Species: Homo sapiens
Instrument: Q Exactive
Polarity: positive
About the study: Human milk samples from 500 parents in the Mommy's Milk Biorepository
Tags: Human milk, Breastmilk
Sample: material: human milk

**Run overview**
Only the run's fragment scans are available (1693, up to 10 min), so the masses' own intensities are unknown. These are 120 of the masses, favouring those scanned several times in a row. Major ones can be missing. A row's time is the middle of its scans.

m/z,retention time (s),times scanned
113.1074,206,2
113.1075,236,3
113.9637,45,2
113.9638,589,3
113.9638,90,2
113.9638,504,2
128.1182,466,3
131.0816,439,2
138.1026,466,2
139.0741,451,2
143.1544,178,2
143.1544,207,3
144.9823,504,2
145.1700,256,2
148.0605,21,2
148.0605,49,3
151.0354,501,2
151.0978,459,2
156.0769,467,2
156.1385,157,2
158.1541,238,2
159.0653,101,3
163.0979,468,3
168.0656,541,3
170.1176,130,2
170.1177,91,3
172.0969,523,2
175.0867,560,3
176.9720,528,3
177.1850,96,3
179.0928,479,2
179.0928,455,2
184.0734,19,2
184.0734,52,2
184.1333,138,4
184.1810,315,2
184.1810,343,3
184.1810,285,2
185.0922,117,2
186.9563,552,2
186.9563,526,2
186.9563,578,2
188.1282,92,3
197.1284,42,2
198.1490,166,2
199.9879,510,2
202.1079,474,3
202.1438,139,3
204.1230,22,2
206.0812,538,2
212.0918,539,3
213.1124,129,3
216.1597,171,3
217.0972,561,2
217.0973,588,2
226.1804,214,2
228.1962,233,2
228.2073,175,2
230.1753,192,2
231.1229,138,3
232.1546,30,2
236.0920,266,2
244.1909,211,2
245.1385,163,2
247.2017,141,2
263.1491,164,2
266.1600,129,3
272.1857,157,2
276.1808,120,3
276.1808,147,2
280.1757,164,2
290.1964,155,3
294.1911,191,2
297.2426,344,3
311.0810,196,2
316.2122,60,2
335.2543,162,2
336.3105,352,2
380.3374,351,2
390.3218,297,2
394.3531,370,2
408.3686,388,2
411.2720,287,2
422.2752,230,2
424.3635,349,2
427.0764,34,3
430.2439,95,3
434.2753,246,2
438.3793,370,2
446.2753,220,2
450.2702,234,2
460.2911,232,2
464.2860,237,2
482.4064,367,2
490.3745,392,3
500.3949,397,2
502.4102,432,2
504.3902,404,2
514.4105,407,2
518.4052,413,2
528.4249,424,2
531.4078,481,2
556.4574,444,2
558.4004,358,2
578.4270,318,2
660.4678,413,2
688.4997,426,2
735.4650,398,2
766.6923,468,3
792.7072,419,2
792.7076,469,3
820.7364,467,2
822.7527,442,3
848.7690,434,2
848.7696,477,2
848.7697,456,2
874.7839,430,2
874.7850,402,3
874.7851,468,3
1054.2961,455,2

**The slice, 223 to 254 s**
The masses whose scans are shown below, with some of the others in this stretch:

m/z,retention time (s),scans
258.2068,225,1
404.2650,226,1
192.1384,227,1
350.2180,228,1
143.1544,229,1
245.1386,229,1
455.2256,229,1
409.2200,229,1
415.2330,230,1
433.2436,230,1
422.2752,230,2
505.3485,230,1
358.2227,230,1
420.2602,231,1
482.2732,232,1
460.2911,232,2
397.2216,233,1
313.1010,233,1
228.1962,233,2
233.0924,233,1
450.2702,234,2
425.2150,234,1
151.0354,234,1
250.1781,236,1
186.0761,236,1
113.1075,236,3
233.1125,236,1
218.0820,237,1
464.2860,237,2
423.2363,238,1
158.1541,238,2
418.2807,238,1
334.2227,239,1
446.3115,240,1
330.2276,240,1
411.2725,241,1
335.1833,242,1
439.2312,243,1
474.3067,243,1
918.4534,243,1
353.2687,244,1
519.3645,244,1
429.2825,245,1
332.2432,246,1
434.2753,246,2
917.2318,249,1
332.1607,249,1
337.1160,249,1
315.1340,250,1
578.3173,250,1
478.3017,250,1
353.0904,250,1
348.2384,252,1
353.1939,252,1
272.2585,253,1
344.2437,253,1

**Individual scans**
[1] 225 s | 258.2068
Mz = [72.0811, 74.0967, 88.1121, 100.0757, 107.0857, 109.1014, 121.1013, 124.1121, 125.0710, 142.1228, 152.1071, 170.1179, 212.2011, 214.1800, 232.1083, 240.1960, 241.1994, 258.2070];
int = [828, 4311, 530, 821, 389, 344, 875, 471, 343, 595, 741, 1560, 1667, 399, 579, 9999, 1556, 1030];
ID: Likely formula C14H27NO3 ([M+H]+, ion C14H28NO3+).
Annotated peaks:
  258.2070: C14H28NO3+ (precursor)
  240.1960: C14H26NO2+ (H2O lost)
  212.2011: C13H26NO+ (CH2O2 lost)
  170.1179: C9H16NO2+ (C5H12O lost)
  142.1228: C8H16NO+ (C6H12O2 lost)
  124.1121: C8H14N+ (C6H14O3 lost)
  121.1013: C9H13+
  100.0757: C5H10NO+ (C9H18O2 lost)
  88.1121: C5H14N+ (C9H14O3 lost)
  74.0967: C4H12N+ (C10H16O3 lost)
  72.0811: C4H10N+ (C10H18O3 lost)
Chance of each structure for C14H27NO3 [M+H]+:
  10-(diethylamino)-10-oxodecanoic acid, CCN(CC)C(=O)CCCCCCCCC(=O)O: 18%
  CC(C)CNC(=O)CCCCCCCCC(=O)O (in silico): 4%
  9-oxo-9-(pentylamino)nonanoic acid, CCCCCNC(=O)CCCCCCCC(=O)O: 3%
  other: 75%

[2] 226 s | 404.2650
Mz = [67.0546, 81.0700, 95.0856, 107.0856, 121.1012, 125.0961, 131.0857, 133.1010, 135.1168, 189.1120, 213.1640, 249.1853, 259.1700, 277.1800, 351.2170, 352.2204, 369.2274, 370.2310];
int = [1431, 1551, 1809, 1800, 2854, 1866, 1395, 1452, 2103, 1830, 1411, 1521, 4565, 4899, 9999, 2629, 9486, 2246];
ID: Likely formula C20H34O7 ([M+NH4]+, ion C20H38NO7+).
Annotated peaks:
  369.2274: C20H33O6+ (H2O + NH3 lost)
  351.2170: C20H31O5+ (2 H2O + NH3 lost)
  277.1800: C17H25O3+
  259.1700: C17H23O2+
  213.1640: C16H21+
  189.1120: C9H17O4+
  135.1168: C10H15+
  133.1010: C10H13+
  131.0857: C10H11+
  125.0961: C8H13O+
  121.1012: C9H13+
  107.0856: C8H11+
  95.0856: C7H11+
  81.0700: C6H9+
  67.0546: C5H7+

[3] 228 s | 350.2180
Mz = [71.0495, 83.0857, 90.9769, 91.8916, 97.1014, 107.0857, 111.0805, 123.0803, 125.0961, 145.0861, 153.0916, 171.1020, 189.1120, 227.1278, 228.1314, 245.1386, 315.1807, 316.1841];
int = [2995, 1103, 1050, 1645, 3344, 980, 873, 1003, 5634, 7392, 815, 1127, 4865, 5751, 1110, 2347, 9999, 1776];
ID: Ion formula probably C16H32NO7+.
Annotated peaks:
  315.1807: C16H27O6+ (H2O + NH3 lost)
  245.1386: C12H21O5+ (C4H11NO2 lost)
  189.1120: C9H17O4+ (C7H15NO3 lost)
  171.1020: C9H15O3+ (C7H17NO4 lost)
  153.0916: C9H13O2+
  145.0861: C7H13O3+
  125.0961: C8H13O+
  123.0803: C8H11O+
  111.0805: C7H11O+
  107.0857: C8H11+
  97.1014: C7H13+
  83.0857: C6H11+
  71.0495: C4H7O+

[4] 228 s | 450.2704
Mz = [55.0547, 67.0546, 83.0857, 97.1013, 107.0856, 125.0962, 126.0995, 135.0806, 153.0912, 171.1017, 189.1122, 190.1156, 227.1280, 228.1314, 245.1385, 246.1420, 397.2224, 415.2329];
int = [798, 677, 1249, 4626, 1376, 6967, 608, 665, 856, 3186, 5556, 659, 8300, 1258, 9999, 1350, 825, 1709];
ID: Ion formula probably C21H40NO9+.
Annotated peaks:
  415.2329: C21H35O8+ (H2O + NH3 lost)
  397.2224: C21H33O7+ (2 H2O + NH3 lost)
  245.1385: C12H21O5+
  227.1280: C12H19O4+
  189.1122: C9H17O4+
  171.1017: C9H15O3+
  153.0912: C9H13O2+
  135.0806: C9H11O+
  125.0962: C8H13O+
  107.0856: C8H11+
  97.1013: C7H13+
  83.0857: C6H11+
  67.0546: C5H7+
  55.0547: C4H7+

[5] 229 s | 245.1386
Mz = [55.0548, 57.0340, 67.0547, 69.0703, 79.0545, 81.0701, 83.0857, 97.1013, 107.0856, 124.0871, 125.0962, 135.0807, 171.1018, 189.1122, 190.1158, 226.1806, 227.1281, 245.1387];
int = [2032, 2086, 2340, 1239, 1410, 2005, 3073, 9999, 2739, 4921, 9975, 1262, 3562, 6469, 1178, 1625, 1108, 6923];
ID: Composition C12H21O5+; not identified further.
Annotated peaks:
  245.1387: C12H21O5+ (precursor)
  227.1281: C12H19O4+ (H2O lost)
  189.1122: C9H17O4+ (C3H4O lost)
  171.1018: C9H15O3+ (C3H6O2 lost)
  135.0807: C9H11O+
  125.0962: C8H13O+ (C4H8O4 lost)
  107.0856: C8H11+ (C4H10O5 lost)
  97.1013: C7H13+ (C5H8O5 lost)
  83.0857: C6H11+ (C6H10O5 lost)
  81.0701: C6H9+ (C6H12O5 lost)
  79.0545: C6H7+ (C6H14O5 lost)
  69.0703: C5H9+ (C7H12O5 lost)
  67.0547: C5H7+ (C7H14O5 lost)
  57.0340: C3H5O+ (C9H16O4 lost)
  55.0548: C4H7+ (C8H14O5 lost)

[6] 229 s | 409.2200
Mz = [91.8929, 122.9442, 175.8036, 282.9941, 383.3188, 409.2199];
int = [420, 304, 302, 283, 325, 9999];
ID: Appears at about the same time as scan 2, and together they fit one molecule, C20H34O7, as [M+NH4]+ there and [M+Na]+ here. So this ion is probably C20H34NaO7+.

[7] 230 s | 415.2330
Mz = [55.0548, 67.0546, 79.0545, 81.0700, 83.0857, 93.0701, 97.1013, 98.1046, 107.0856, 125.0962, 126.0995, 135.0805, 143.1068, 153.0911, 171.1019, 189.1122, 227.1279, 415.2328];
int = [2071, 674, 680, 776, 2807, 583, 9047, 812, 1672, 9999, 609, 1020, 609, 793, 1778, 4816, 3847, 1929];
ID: Composition C21H35O8+; not identified further.
Annotated peaks:
  415.2328: C21H35O8+ (precursor)
  227.1279: C12H19O4+ (C9H16O4 lost)
  189.1122: C9H17O4+
  171.1019: C9H15O3+
  153.0911: C9H13O2+
  143.1068: C8H15O2+
  135.0805: C9H11O+
  125.0962: C8H13O+
  107.0856: C8H11+
  97.1013: C7H13+
  93.0701: C7H9+
  83.0857: C6H11+
  81.0700: C6H9+
  79.0545: C6H7+
  67.0546: C5H7+
  55.0548: C4H7+

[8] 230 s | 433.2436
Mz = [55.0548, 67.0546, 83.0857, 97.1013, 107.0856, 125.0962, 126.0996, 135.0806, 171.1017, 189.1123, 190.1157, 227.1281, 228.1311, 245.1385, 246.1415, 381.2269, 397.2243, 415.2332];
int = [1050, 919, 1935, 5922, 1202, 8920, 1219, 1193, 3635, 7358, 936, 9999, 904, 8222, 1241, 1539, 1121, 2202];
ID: Ion formula probably C21H37O9+.
Annotated peaks:
  415.2332: C21H35O8+ (H2O lost)
  245.1385: C12H21O5+ (C9H16O4 lost)
  227.1281: C12H19O4+
  189.1123: C9H17O4+
  171.1017: C9H15O3+
  135.0806: C9H11O+
  125.0962: C8H13O+
  107.0856: C8H11+
  97.1013: C7H13+
  83.0857: C6H11+
  67.0546: C5H7+
  55.0548: C4H7+

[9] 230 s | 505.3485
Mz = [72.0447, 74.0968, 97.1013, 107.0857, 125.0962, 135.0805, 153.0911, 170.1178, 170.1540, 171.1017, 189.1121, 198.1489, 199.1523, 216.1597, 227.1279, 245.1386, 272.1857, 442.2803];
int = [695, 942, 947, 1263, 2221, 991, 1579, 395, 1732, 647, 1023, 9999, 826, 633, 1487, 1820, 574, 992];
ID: Ranked ion formulas (unconfirmed): C25H49N2O8+ 0.61. Under C25H49N2O8+: assigned product ions: 442.2803 C23H40NO7+, 272.1857 C14H26NO4+, 245.1386 C12H21O5+, 227.1279 C12H19O4+, 216.1597 C11H22NO3+, 198.1489 C11H20NO2+, 189.1121 C9H17O4+, 171.1017 C9H15O3+, 170.1540 C10H20NO+, 153.0911 C9H13O2+, 135.0805 C9H11O+, 125.0962 C8H13O+, 107.0857 C8H11+, 97.1013 C7H13+, 74.0968 C4H12N+, 72.0447 C3H6NO+.

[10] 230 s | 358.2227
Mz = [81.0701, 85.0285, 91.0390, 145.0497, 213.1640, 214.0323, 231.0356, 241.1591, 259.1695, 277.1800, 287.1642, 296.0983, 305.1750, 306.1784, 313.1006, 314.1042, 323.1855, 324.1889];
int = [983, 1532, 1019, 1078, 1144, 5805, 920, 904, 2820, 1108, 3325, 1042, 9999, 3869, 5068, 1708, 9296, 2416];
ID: Ion formula probably C18H32NO6+.
Annotated peaks:
  323.1855: C18H27O5+ (H2O + NH3 lost)
  305.1750: C18H25O4+ (2 H2O + NH3 lost)
  287.1642: C18H23O3+
  277.1800: C17H25O3+
  259.1695: C17H23O2+
  241.1591: C17H21O+
  213.1640: C16H21+
  145.0497: C6H9O4+
  91.0390: C3H7O3+
  85.0285: C4H5O2+
  81.0701: C6H9+

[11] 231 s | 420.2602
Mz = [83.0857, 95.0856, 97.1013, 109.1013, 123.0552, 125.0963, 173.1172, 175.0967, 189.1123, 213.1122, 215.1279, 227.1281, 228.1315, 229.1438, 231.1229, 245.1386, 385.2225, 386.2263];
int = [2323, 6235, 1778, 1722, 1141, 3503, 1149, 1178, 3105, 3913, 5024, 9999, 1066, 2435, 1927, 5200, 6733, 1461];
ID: Ion formula probably C20H38NO8+.
Annotated peaks:
  385.2225: C20H33O7+ (H2O + NH3 lost)
  245.1386: C12H21O5+ (C8H17NO3 lost)
  231.1229: C11H19O5+ (C9H19NO3 lost)
  229.1438: C12H21O4+ (C8H17NO4 lost)
  227.1281: C12H19O4+ (C8H19NO4 lost)
  215.1279: C11H19O4+
  213.1122: C11H17O4+
  189.1123: C9H17O4+
  175.0967: C8H15O4+
  173.1172: C9H17O3+
  125.0963: C8H13O+
  109.1013: C8H13+
  97.1013: C7H13+
  95.0856: C7H11+
  83.0857: C6H11+

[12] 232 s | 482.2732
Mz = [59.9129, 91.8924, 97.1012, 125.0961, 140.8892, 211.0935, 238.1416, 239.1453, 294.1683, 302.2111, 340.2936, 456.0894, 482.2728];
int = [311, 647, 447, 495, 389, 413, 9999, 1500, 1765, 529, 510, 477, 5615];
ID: Likely formula C23H41NO8 ([M+Na]+, ion C23H41NNaO8+). This ion alone may not settle the call.
Annotated peaks:
  482.2728: C23H41NNaO8+ (precursor)
  294.1683: C14H25NNaO4+ (C9H16O4 lost)
  238.1416: C11H21NNaO3+
  211.0935: C9H16NaO4+
  125.0961: C8H13O+
  97.1012: C7H13+

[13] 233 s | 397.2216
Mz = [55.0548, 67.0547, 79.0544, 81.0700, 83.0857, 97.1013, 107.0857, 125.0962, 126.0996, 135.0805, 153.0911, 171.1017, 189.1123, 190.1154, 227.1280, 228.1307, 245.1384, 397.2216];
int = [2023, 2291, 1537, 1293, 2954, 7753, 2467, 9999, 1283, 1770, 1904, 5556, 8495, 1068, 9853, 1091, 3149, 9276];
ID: Ion formula probably C21H33O7+. This ion alone may not settle the call.
Annotated peaks:
  397.2216: C21H33O7+ (precursor)
  245.1384: C12H21O5+ (C9H12O2 lost)
  227.1280: C12H19O4+ (C9H14O3 lost)
  189.1123: C9H17O4+
  171.1017: C9H15O3+
  153.0911: C9H13O2+
  135.0805: C9H11O+
  125.0962: C8H13O+
  107.0857: C8H11+
  97.1013: C7H13+
  83.0857: C6H11+
  81.0700: C6H9+
  79.0544: C6H7+
  67.0547: C5H7+
  55.0548: C4H7+

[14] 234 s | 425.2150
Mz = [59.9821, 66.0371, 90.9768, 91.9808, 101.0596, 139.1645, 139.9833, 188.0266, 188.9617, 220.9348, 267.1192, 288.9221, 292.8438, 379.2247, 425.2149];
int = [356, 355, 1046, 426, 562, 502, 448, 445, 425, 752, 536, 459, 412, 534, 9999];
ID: Ion formula probably C20H34NaO8+. This ion alone may not settle the call.

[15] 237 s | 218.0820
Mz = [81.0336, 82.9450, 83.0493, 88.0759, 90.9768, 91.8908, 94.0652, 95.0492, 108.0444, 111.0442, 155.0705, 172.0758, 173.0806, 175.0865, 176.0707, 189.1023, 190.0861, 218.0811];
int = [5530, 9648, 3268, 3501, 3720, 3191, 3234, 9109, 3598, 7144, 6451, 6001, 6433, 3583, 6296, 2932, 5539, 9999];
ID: Ion formula probably C12H12NO3+. This scan alone may not settle the call.

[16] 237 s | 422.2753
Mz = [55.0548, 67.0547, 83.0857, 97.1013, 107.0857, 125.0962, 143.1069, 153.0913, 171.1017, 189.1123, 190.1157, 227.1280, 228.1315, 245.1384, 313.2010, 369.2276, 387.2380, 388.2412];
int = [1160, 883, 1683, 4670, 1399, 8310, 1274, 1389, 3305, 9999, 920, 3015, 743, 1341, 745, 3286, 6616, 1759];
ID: Ion formula probably C20H40NO8+.
Annotated peaks:
  387.2380: C20H35O7+ (H2O + NH3 lost)
  369.2276: C20H33O6+ (2 H2O + NH3 lost)
  313.2010: C17H29O5+
  245.1384: C12H21O5+ (C8H19NO3 lost)
  227.1280: C12H19O4+
  189.1123: C9H17O4+
  171.1017: C9H15O3+
  153.0913: C9H13O2+
  143.1069: C8H15O2+
  125.0962: C8H13O+
  107.0857: C8H11+
  97.1013: C7H13+
  83.0857: C6H11+
  67.0547: C5H7+
  55.0548: C4H7+

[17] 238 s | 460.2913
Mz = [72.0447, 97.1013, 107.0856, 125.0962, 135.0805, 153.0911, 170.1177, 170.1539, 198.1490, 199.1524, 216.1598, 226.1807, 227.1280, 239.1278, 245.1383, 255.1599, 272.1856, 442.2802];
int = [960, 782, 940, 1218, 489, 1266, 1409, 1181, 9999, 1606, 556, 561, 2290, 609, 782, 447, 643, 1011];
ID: Elutes with scan 12, and together they fit one molecule, C23H41NO8, as [M+Na]+ there and [M+H]+ here. That would make the ion C23H42NO8+.
Annotated peaks:
  442.2802: C23H40NO7+ (H2O lost)
  272.1856: C14H26NO4+ (C9H16O4 lost)
  255.1599: C14H23O4+
  245.1383: C12H21O5+
  239.1278: C13H19O4+
  227.1280: C12H19O4+
  226.1807: C13H24NO2+
  216.1598: C11H22NO3+
  198.1490: C11H20NO2+
  170.1539: C10H20NO+
  170.1177: C9H16NO2+
  153.0911: C9H13O2+
  135.0805: C9H11O+
  125.0962: C8H13O+
  107.0856: C8H11+
  97.1013: C7H13+
  72.0447: C3H6NO+

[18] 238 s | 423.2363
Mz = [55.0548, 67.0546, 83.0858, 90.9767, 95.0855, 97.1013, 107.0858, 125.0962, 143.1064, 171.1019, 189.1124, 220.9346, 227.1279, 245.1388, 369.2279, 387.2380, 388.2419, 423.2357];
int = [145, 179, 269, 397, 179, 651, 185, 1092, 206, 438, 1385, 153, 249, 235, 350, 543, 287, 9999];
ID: A weak lead: MG 18:3;O3, C21H36O7, [M+Na]+. This ion alone may not settle the call.
Annotated peaks:
  423.2357: C21H36NaO7+ (precursor)
  387.2380: C20H35O7+ (CHNa lost)
  369.2279: C20H33O6+ (CH3NaO lost)
  245.1388: C12H21O5+ (C9H15NaO2 lost)
  227.1279: C12H19O4+ (C9H17NaO3 lost)
  189.1124: C9H17O4+
  171.1019: C9H15O3+
  143.1064: C8H15O2+
  125.0962: C8H13O+
  107.0858: C8H11+
  97.1013: C7H13+
  95.0855: C7H11+
  83.0858: C6H11+
  67.0546: C5H7+
  55.0548: C4H7+

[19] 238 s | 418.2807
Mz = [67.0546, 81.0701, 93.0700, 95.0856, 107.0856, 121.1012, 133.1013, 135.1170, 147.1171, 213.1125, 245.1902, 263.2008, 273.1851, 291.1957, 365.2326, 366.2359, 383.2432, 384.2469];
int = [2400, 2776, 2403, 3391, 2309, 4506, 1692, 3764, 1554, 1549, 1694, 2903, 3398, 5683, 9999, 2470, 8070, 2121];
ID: Appears at about the same time as scan 18, and together they fit one molecule, C21H36O7, as [M+Na]+ there and [M+NH4]+ here. A weak lead: MG 18:3;O3, C21H36O7, [M+NH4]+.
Annotated peaks:
  383.2432: C21H35O6+ (H2O + NH3 lost)
  365.2326: C21H33O5+ (2 H2O + NH3 lost)
  291.1957: C18H27O3+
  273.1851: C18H25O2+
  213.1125: C11H17O4+
  147.1171: C11H15+
  135.1170: C10H15+
  133.1013: C10H13+
  121.1012: C9H13+
  107.0856: C8H11+
  95.0856: C7H11+
  93.0700: C7H9+
  81.0701: C6H9+
  67.0546: C5H7+

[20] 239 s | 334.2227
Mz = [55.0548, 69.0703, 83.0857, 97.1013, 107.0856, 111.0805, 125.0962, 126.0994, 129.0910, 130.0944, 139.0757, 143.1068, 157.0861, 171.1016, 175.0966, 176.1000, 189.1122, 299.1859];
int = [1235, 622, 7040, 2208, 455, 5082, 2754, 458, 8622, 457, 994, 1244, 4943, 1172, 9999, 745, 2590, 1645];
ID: Likely formula C16H28O6 ([M+NH4]+, ion C16H32NO6+).
Annotated peaks:
  299.1859: C16H27O5+ (H2O + NH3 lost)
  189.1122: C9H17O4+ (C7H15NO2 lost)
  175.0966: C8H15O4+ (C8H17NO2 lost)
  171.1016: C9H15O3+ (C7H17NO3 lost)
  157.0861: C8H13O3+ (C8H19NO3 lost)
  143.1068: C8H15O2+ (C8H17NO4 lost)
  139.0757: C8H11O2+
  129.0910: C7H13O2+
  125.0962: C8H13O+
  111.0805: C7H11O+
  107.0856: C8H11+
  97.1013: C7H13+
  83.0857: C6H11+
  69.0703: C5H9+
  55.0548: C4H7+

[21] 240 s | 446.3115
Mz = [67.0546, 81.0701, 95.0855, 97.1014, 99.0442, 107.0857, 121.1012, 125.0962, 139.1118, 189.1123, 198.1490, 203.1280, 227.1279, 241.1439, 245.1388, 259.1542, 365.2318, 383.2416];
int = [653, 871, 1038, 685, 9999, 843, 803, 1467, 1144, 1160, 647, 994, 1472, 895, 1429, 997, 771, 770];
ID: Ion formula probably C23H44NO7+.
Annotated peaks:
  365.2318: C21H33O5+
  259.1542: C13H23O5+ (C10H21NO2 lost)
  245.1388: C12H21O5+
  241.1439: C13H21O4+
  227.1279: C12H19O4+
  203.1280: C10H19O4+
  198.1490: C11H20NO2+
  189.1123: C9H17O4+
  139.1118: C9H15O+
  125.0962: C8H13O+
  121.1012: C9H13+
  107.0857: C8H11+
  99.0442: C5H7O2+
  97.1014: C7H13+
  95.0855: C7H11+
  81.0701: C6H9+
  67.0546: C5H7+

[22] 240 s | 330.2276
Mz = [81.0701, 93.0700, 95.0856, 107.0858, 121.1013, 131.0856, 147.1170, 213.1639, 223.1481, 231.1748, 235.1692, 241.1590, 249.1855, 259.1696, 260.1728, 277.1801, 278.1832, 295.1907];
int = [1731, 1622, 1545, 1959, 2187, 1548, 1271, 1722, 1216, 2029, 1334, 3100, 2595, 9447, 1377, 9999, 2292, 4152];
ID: Likely formula C17H28O5 ([M+NH4]+, ion C17H32NO5+).
Annotated peaks:
  295.1907: C17H27O4+ (H2O + NH3 lost)
  277.1801: C17H25O3+ (2 H2O + NH3 lost)
  259.1696: C17H23O2+
  249.1855: C16H25O2+
  241.1590: C17H21O+
  235.1692: C15H23O2+
  231.1748: C16H23O+
  213.1639: C16H21+
  147.1170: C11H15+
  131.0856: C10H11+
  121.1013: C9H13+
  107.0858: C8H11+
  95.0856: C7H11+
  93.0700: C7H9+
  81.0701: C6H9+

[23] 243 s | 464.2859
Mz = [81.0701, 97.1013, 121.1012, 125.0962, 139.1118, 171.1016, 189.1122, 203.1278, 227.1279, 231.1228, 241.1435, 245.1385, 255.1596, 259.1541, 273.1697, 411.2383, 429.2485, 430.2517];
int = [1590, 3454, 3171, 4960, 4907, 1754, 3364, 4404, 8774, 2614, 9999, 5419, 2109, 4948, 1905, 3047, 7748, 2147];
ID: Ion formula probably C22H42NO9+.
Annotated peaks:
  429.2485: C22H37O8+ (H2O + NH3 lost)
  411.2383: C22H35O7+ (2 H2O + NH3 lost)
  273.1697: C14H25O5+ (C8H17NO4 lost)
  259.1541: C13H23O5+
  255.1596: C14H23O4+
  245.1385: C12H21O5+
  241.1435: C13H21O4+
  231.1228: C11H19O5+
  227.1279: C12H19O4+
  203.1278: C10H19O4+
  189.1122: C9H17O4+
  171.1016: C9H15O3+
  139.1118: C9H15O+
  125.0962: C8H13O+
  121.1012: C9H13+
  97.1013: C7H13+
  81.0701: C6H9+

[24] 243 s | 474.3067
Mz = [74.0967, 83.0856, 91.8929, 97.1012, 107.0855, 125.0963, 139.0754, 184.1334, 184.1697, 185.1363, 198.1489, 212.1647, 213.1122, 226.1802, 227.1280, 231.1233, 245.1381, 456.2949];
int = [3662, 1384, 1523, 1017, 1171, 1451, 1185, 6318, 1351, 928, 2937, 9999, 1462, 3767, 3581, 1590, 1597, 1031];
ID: Composition C24H44NO8+; not identified further.
Annotated peaks:
  456.2949: C24H42NO7+ (H2O lost)
  245.1381: C12H21O5+
  231.1233: C11H19O5+
  227.1280: C12H19O4+
  226.1802: C13H24NO2+
  213.1122: C11H17O4+
  212.1647: C12H22NO2+
  198.1489: C11H20NO2+
  184.1697: C11H22NO+
  184.1334: C10H18NO2+
  139.0754: C8H11O2+
  125.0963: C8H13O+
  107.0855: C8H11+
  97.1012: C7H13+
  83.0856: C6H11+
  74.0967: C4H12N+

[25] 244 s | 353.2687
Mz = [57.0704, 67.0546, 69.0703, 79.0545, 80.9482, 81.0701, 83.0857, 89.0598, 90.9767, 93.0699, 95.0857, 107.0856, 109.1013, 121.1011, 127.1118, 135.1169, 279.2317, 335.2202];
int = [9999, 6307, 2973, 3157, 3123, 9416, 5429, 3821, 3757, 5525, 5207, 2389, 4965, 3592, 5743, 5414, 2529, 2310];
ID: Composition C21H37O4+; not identified further.
Annotated peaks:
  279.2317: C18H31O2+ (C3H6O2 lost)
  135.1169: C10H15+
  127.1118: C8H15O+
  121.1011: C9H13+
  109.1013: C8H13+
  107.0856: C8H11+
  95.0857: C7H11+
  93.0699: C7H9+
  83.0857: C6H11+
  81.0701: C6H9+
  79.0545: C6H7+
  69.0703: C5H9+
  67.0546: C5H7+
  57.0704: C4H9+

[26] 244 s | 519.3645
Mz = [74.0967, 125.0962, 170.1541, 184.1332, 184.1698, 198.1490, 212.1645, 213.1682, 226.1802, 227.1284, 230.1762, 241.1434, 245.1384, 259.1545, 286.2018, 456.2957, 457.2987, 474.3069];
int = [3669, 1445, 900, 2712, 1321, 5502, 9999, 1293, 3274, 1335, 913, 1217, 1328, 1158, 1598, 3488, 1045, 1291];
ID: Ion formula probably C26H51N2O8+.
Annotated peaks:
  474.3069: C24H44NO8+ (C2H7N lost)
  456.2957: C24H42NO7+
  286.2018: C15H28NO4+
  259.1545: C13H23O5+
  245.1384: C12H21O5+
  241.1434: C13H21O4+
  230.1762: C12H24NO3+
  227.1284: C12H19O4+
  226.1802: C13H24NO2+
  212.1645: C12H22NO2+
  198.1490: C11H20NO2+
  184.1698: C11H22NO+
  184.1332: C10H18NO2+
  170.1541: C10H20NO+
  125.0962: C8H13O+
  74.0967: C4H12N+

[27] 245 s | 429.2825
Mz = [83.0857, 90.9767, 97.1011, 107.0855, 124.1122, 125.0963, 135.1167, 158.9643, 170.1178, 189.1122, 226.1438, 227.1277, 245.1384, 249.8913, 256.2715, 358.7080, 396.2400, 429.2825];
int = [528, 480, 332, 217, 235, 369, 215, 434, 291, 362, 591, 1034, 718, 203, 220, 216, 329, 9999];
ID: By mass alone: 170.1178 C9H16NO2+, 135.1167 C10H15+, 125.0963 C8H13O+, 124.1122 C8H14N+, 107.0855 C8H11+, 97.1011 C7H13+, 83.0857 C6H11+.

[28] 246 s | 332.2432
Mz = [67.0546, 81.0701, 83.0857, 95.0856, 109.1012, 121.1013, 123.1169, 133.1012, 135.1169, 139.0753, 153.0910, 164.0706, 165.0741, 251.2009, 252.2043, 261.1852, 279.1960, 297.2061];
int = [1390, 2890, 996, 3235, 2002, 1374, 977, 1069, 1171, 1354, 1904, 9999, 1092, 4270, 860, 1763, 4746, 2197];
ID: Composition C17H34NO5+; not identified further.
Annotated peaks:
  297.2061: C17H29O4+ (H2O + NH3 lost)
  279.1960: C17H27O3+ (2 H2O + NH3 lost)
  261.1852: C17H25O2+
  251.2009: C16H27O2+
  164.0706: C9H10NO2+
  153.0910: C9H13O2+
  139.0753: C8H11O2+
  135.1169: C10H15+
  133.1012: C10H13+
  123.1169: C9H15+
  121.1013: C9H13+
  109.1012: C8H13+
  95.0856: C7H11+
  83.0857: C6H11+
  81.0701: C6H9+
  67.0546: C5H7+

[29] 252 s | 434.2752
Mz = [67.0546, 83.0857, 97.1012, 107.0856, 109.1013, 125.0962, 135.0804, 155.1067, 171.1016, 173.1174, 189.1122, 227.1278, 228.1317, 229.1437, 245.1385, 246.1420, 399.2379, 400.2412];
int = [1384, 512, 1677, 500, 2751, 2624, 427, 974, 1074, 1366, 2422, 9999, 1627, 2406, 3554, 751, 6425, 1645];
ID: Likely formula C21H36O8 ([M+NH4]+, ion C21H40NO8+).
Annotated peaks:
  399.2379: C21H35O7+ (H2O + NH3 lost)
  245.1385: C12H21O5+ (C9H19NO3 lost)
  229.1437: C12H21O4+
  227.1278: C12H19O4+
  189.1122: C9H17O4+
  173.1174: C9H17O3+
  171.1016: C9H15O3+
  155.1067: C9H15O2+
  135.0804: C9H11O+
  125.0962: C8H13O+
  109.1013: C8H13+
  107.0856: C8H11+
  97.1012: C7H13+
  83.0857: C6H11+
  67.0546: C5H7+

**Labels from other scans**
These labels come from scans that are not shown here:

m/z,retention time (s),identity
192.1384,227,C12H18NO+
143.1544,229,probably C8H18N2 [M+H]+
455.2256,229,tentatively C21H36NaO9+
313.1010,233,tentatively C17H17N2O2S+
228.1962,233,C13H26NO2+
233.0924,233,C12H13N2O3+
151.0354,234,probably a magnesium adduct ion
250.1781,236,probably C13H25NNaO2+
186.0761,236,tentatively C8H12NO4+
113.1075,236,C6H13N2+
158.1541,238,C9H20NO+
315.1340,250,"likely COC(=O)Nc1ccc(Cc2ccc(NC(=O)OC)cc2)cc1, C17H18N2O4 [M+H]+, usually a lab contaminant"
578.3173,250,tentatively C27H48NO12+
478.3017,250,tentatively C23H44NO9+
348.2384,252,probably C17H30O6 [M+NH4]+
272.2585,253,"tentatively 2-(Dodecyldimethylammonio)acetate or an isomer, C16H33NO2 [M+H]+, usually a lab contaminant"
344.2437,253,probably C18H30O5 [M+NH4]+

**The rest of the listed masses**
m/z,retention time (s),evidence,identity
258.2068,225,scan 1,probably C14H27NO3 [M+H]+
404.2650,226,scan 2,probably C20H34O7 [M+NH4]+
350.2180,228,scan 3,tentatively C16H32NO7+
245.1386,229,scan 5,C12H21O5+
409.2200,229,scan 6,tentatively C20H34NaO7+
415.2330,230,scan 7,C21H35O8+
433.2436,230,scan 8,tentatively C21H37O9+
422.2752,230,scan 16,tentatively C20H40NO8+
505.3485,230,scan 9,unknown
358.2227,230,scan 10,tentatively C18H32NO6+
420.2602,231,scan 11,tentatively C20H38NO8+
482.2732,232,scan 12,probably C23H41NO8 [M+Na]+
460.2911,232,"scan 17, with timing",probably [M+H]+ of the molecule that gives 482.2732 (C23H41NO8)
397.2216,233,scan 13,tentatively C21H33O7+
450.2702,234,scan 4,tentatively C21H40NO9+
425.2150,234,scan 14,tentatively C20H34NaO8+
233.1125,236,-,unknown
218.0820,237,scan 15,tentatively C12H12NO3+
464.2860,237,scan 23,tentatively C22H42NO9+
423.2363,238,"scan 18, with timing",probably [M+Na]+ of the molecule that gives 418.2807 (tentatively MG 18:3;O3)
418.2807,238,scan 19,"tentatively MG 18:3;O3, C21H36O7 [M+NH4]+"
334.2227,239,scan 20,probably C16H28O6 [M+NH4]+
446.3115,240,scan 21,tentatively C23H44NO7+
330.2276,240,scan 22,probably C17H28O5 [M+NH4]+
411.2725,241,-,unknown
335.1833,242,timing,probably [M+Na]+ of the molecule that gives 330.2276 (C17H28O5)
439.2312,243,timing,probably [M+Na]+ of the molecule that gives 434.2753 (C21H36O8)
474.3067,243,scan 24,C24H44NO8+
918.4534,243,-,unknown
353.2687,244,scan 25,C21H37O4+
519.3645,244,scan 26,tentatively C26H51N2O8+
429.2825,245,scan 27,unknown
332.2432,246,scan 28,C17H34NO5+
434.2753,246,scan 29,probably C21H36O8 [M+NH4]+
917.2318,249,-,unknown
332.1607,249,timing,"probably [M+NH4]+ of the molecule that gives 315.1340 (likely COC(=O)Nc1ccc(Cc2ccc(NC(=O)OC)cc2)cc1), usually a lab contaminant"
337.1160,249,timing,"probably [M+Na]+ of the molecule that gives 315.1340 (likely COC(=O)Nc1ccc(Cc2ccc(NC(=O)OC)cc2)cc1), usually a lab contaminant"
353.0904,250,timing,"probably [M+K]+ of the molecule that gives 315.1340 (likely COC(=O)Nc1ccc(Cc2ccc(NC(=O)OC)cc2)cc1), usually a lab contaminant"
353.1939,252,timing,probably [M+Na]+ of the molecule that gives 348.2384 (C17H30O6)

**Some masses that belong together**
- At 232 s, 2 masses probably come from one molecule, C23H41NO8: 482.2732 [M+Na]+ and 460.2911 [M+H]+.
- At 238 s, 2 masses probably come from one molecule, tentatively MG 18:3;O3 (C21H36O7): 418.2807 [M+NH4]+ and 423.2363 [M+Na]+.
- At 240 s, 2 masses probably come from one molecule, C17H28O5: 330.2276 [M+NH4]+ and 335.1833 [M+Na]+.
- At 246 s, 2 masses probably come from one molecule, C21H36O8: 434.2753 [M+NH4]+ and 439.2312 [M+Na]+.
- At 250 s, 4 masses probably come from one molecule, likely COC(=O)Nc1ccc(Cc2ccc(NC(=O)OC)cc2)cc1 (C17H18N2O4), usually a lab contaminant: 315.1340 [M+H]+, 337.1160 [M+Na]+, 332.1607 [M+NH4]+ and 353.0904 [M+K]+.
- At 252 s, 2 masses probably come from one molecule, C17H30O6: 348.2384 [M+NH4]+ and 353.1939 [M+Na]+.